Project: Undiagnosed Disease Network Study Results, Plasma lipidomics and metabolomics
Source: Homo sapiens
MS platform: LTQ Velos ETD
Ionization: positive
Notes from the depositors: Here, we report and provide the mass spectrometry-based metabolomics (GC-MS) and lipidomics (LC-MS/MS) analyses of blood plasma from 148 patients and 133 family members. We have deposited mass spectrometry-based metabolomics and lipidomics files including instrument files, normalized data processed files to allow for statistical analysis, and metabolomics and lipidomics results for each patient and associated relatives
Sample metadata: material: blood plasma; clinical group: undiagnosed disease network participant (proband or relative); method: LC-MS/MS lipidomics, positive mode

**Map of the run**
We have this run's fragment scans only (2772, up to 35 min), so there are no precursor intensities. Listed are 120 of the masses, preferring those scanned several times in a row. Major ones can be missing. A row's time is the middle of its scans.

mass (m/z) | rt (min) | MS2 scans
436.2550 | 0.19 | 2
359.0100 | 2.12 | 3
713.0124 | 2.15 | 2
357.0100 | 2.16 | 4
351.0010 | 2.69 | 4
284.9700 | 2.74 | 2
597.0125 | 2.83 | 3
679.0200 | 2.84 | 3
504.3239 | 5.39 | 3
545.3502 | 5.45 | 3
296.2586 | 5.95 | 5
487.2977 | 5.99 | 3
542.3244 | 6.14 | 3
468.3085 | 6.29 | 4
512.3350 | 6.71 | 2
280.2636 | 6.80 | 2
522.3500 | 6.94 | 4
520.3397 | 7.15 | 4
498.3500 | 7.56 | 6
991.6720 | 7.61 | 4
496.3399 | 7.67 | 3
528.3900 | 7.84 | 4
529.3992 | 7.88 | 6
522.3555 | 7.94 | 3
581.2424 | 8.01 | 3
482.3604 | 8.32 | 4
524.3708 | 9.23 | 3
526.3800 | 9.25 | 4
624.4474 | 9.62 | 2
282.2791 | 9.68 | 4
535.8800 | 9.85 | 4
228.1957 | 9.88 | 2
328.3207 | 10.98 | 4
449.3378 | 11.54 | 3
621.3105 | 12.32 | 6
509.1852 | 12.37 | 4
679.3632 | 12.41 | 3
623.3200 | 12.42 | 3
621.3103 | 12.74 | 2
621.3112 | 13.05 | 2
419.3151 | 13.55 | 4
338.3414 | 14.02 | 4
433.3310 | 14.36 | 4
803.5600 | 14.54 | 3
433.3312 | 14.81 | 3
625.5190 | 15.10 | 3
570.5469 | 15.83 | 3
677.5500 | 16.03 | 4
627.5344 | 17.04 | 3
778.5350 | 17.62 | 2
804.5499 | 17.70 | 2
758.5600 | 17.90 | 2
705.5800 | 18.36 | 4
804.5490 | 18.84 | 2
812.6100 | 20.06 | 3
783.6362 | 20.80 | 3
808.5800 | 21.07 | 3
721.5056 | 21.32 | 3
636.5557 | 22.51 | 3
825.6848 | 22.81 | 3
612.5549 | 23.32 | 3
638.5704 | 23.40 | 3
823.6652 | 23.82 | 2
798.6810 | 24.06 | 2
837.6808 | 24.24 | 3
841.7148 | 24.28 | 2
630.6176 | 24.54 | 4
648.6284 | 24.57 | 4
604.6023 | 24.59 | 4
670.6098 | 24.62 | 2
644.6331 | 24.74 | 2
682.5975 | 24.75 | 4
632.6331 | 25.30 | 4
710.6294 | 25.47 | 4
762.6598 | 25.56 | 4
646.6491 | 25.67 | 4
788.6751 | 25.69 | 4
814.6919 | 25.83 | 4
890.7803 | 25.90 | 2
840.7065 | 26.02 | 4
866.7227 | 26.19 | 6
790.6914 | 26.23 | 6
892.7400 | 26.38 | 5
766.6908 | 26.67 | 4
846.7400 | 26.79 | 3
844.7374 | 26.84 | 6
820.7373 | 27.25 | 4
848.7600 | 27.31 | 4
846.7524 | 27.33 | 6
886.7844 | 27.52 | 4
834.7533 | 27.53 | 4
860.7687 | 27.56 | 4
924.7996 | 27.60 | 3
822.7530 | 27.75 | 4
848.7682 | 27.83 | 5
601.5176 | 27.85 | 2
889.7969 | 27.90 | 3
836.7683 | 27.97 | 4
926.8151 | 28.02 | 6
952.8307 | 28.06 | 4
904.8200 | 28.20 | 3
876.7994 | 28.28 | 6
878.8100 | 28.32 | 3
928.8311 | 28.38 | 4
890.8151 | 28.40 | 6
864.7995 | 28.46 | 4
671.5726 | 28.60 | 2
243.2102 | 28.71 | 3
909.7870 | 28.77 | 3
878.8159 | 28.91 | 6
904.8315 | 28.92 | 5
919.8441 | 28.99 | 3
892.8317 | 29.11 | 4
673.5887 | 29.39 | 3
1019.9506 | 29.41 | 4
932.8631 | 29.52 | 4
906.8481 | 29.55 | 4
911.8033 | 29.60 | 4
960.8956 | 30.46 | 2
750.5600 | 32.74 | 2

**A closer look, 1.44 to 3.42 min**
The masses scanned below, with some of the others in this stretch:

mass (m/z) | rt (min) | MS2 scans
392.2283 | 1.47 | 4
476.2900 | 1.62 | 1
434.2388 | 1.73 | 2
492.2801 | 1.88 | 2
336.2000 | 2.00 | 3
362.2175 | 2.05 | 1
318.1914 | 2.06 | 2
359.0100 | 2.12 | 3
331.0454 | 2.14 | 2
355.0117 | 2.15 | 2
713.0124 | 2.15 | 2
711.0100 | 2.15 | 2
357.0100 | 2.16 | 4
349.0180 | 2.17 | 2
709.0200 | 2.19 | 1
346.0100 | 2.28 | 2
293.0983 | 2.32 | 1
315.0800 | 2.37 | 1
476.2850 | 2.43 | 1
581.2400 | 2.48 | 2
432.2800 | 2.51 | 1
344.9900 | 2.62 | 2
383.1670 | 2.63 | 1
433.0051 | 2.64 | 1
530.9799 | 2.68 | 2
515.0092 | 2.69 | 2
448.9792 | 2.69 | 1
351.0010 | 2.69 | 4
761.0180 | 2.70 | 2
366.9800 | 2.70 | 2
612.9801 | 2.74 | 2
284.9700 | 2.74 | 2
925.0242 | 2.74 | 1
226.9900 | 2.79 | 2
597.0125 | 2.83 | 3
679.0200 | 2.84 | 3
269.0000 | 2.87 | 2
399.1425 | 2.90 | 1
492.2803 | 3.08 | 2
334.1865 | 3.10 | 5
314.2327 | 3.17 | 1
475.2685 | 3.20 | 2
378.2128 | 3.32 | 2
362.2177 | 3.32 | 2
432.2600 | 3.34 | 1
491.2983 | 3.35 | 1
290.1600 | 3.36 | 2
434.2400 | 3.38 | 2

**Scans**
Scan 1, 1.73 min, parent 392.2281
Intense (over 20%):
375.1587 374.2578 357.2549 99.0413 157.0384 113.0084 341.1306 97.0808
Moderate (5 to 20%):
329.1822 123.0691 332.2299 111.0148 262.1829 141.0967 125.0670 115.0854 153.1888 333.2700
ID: Best ion formula, uncertain: C19H30N5O4+. A better scan would help confirm this.

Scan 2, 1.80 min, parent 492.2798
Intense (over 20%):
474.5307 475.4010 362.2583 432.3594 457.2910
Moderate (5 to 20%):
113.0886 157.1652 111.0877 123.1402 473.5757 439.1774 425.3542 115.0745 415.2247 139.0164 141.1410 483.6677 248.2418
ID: The ion is C23H42NO10+. A better scan would help confirm this. Much of the strong signal is not assigned to this ion.

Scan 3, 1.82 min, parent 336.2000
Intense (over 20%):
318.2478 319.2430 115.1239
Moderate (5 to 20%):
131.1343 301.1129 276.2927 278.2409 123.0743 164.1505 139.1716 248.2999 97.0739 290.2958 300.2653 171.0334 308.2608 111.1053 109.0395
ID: Fragments with one fitting formula: 109.0395 C5H5N2O+.

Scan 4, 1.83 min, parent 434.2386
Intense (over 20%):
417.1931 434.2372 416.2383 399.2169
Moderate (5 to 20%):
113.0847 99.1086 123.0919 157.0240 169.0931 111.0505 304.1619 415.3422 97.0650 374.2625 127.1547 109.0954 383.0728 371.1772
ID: Best ion formula, uncertain: C20H36NO9+. A better scan would help confirm this. Much of the strong signal is not assigned to this ion.

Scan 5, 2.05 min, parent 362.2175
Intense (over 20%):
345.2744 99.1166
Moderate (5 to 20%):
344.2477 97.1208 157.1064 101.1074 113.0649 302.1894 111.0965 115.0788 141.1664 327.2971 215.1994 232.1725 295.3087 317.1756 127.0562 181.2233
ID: The ion is C17H32NO7+. A better scan would help confirm this. Much of the strong signal is not assigned to this ion.

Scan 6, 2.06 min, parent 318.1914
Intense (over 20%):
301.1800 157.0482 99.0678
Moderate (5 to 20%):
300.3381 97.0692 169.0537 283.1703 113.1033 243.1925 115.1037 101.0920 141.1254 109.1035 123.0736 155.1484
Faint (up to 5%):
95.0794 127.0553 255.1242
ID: The ion is C15H28NO6+. A better scan would help confirm this. Much of the strong signal is not assigned to this ion.

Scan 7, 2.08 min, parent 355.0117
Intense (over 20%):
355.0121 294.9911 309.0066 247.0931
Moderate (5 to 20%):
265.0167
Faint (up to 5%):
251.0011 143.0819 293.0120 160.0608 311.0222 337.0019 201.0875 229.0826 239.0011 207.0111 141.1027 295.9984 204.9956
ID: Precursor loses CH2O2 to 309.0066, C2H4O2 to 294.9911. Fragments with one fitting formula: 143.0819 C6H11N2O2+.

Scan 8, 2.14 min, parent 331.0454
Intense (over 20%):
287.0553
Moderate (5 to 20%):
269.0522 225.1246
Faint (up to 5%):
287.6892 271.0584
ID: Precursor loses CO2 to 287.0553. Tentative formulas, best first: C13H13N2NaO5P+ 0.38.

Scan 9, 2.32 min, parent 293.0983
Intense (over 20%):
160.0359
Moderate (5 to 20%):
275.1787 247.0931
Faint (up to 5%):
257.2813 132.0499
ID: [M+H]+ of C10H16N2O8; a weak lead is EDTA, O=C(O)CN(CCN(CC(=O)O)CC(=O)O)CC(=O)O or something close to it. A better scan would help confirm this.
Candidates for C10H16N2O8 [M+H]+, with the chance of each:
- 0.20 EDTA, O=C(O)CN(CCN(CC(=O)O)CC(=O)O)CC(=O)O
- 0.06 O=COCN(CCN(CC(=O)O)CC(=O)O)COC=O
- 0.74 other
Assigned peaks:
- 247.0931 C9H15N2O6+ (CH2O2 lost)

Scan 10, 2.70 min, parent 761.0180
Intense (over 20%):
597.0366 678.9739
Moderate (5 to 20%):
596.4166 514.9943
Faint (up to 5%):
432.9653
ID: Likely salt cluster ion: C18H27O18Na10+. A better scan would help confirm this.

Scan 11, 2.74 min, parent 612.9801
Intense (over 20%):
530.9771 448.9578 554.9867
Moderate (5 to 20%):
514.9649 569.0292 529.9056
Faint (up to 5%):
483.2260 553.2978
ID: Likely inorganic or metal-containing ion.

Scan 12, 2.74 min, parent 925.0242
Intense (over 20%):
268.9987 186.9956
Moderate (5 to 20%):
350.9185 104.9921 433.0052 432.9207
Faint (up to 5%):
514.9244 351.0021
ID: Likely salt cluster ion: C22H33O22Na12+.

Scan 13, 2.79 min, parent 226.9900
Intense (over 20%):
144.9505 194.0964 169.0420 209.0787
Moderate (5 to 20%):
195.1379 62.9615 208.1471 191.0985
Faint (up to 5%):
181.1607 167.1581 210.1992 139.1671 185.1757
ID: Likely inorganic or metal-containing ion. A better scan would help confirm this.

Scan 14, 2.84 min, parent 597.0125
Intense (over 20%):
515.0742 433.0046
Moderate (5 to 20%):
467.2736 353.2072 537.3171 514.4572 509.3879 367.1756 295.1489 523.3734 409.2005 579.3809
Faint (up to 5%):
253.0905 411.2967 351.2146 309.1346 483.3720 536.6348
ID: Likely salt cluster ion: C14H21O14Na8+. A better scan would help confirm this.

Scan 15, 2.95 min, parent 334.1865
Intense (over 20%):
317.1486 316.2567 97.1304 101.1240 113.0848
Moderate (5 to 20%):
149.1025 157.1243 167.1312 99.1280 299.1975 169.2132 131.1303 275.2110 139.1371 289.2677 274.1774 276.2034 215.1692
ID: Best ion formula, uncertain: C15H28NO7+. A better scan would help confirm this.

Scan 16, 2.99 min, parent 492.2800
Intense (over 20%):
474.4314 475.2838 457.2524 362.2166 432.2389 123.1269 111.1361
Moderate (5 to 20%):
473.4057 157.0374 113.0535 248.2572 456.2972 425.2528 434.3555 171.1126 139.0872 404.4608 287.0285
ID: The ion is C23H42NO10+. A better scan would help confirm this.

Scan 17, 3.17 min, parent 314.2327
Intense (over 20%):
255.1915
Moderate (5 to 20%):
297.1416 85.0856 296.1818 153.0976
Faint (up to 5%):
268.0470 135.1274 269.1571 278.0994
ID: Best ion formula, uncertain: C17H32NO4+. A better scan would help confirm this.

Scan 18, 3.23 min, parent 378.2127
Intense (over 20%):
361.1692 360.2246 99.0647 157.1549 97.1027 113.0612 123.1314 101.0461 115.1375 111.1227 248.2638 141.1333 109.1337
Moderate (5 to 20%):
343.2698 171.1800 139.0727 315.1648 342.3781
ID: Best ion formula, uncertain: C17H32NO8+. A better scan would help confirm this. Much of the strong signal is not assigned to this ion.

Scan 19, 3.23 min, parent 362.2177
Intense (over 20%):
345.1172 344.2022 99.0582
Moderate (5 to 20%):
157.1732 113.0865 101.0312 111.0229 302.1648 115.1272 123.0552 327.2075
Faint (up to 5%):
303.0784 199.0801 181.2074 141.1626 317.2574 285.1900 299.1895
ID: Best ion formula, uncertain: C17H32NO7+. A better scan would help confirm this.

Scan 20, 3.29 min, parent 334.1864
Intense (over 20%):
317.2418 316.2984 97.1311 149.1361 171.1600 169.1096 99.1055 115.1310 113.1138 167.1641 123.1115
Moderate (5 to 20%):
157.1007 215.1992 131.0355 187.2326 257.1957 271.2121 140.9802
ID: Best ion formula, uncertain: C15H28NO7+. A better scan would help confirm this.

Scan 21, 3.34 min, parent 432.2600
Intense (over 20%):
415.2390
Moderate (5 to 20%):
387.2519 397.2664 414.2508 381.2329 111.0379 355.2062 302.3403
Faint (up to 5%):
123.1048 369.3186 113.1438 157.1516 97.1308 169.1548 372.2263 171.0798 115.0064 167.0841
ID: Best ion formula, uncertain: C22H34N5O4+.

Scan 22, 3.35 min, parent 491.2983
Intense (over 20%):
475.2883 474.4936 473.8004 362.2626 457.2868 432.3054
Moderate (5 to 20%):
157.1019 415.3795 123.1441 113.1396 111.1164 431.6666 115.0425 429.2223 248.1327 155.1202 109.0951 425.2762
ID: Fragments with one fitting formula: 157.1019 C12H13+, 111.1164 C8H15+.

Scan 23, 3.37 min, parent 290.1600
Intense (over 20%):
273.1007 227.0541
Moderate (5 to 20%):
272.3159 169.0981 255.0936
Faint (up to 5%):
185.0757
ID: The ion is C13H24NO6+. A better scan would help confirm this. Much of the strong signal is not assigned to this ion.

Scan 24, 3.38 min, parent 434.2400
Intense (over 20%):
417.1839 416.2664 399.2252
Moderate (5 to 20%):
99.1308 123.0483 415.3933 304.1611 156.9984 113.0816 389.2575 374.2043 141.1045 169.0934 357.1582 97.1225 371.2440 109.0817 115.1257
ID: Best ion formula, uncertain: C20H36NO9+. A better scan would help confirm this.

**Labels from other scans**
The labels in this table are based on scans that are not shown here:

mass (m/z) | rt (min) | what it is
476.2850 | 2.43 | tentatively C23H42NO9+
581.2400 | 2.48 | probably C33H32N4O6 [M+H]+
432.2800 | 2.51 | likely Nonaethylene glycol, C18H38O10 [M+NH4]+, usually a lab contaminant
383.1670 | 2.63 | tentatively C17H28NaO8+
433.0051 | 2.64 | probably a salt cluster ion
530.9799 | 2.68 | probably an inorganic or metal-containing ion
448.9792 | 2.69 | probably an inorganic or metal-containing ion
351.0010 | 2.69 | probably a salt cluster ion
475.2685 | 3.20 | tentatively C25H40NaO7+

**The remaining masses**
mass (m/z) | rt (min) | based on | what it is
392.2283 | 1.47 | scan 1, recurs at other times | tentatively C19H30N5O4+ (perhaps background, or a peak's tail)
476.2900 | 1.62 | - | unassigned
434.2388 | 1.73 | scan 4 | tentatively C20H36NO9+ (the spectrum may be mixed)
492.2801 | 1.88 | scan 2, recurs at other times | probably C23H42NO10+ (the spectrum may be mixed) (perhaps background, or a peak's tail)
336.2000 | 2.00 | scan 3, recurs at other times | unassigned (perhaps background, or a peak's tail)
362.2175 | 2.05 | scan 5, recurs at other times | probably C17H32NO7+ (the spectrum may be mixed) (perhaps background, or a peak's tail)
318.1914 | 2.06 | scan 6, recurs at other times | probably C15H28NO6+ (the spectrum may be mixed) (perhaps background, or a peak's tail)
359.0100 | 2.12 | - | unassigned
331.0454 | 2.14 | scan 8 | unassigned
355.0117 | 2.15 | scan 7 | unassigned
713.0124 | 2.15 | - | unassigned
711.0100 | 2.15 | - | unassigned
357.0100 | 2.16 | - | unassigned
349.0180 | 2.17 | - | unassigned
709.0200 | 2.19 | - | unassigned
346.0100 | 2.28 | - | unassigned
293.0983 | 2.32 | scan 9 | tentatively EDTA or an isomer, C10H16N2O8 [M+H]+, usually a lab contaminant
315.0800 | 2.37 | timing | probably [M+Na]+ of the molecule that gives 293.0983 (tentatively EDTA or an isomer), usually a lab contaminant
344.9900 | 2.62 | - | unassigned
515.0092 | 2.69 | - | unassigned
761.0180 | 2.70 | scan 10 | probably a salt cluster ion
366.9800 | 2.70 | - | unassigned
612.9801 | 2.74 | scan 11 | probably an inorganic or metal-containing ion
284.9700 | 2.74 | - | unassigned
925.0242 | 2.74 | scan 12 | probably a salt cluster ion
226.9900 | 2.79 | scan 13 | probably an inorganic or metal-containing ion
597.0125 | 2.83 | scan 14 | probably a salt cluster ion
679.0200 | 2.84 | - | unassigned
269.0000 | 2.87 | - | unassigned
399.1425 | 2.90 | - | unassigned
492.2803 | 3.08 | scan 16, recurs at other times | probably C23H42NO10+ (perhaps background, or a peak's tail)
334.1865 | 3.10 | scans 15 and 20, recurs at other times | tentatively C15H28NO7+ (perhaps background, or a peak's tail)
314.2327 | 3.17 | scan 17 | tentatively C17H32NO4+
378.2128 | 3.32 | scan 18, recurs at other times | tentatively C17H32NO8+ (the spectrum may be mixed) (perhaps background, or a peak's tail)
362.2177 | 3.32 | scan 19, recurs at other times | tentatively C17H32NO7+ (perhaps background, or a peak's tail)
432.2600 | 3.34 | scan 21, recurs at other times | tentatively C22H34N5O4+ (perhaps background, or a peak's tail)
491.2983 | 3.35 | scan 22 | unassigned
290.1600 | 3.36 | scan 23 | probably C13H24NO6+ (the spectrum may be mixed)
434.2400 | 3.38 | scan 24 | tentatively C20H36NO9+

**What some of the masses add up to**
- At 2.32 min, 2 masses probably come from one molecule, tentatively EDTA or an isomer (C10H16N2O8), usually a lab contaminant: 293.0983 [M+H]+ and 315.0800 [M+Na]+.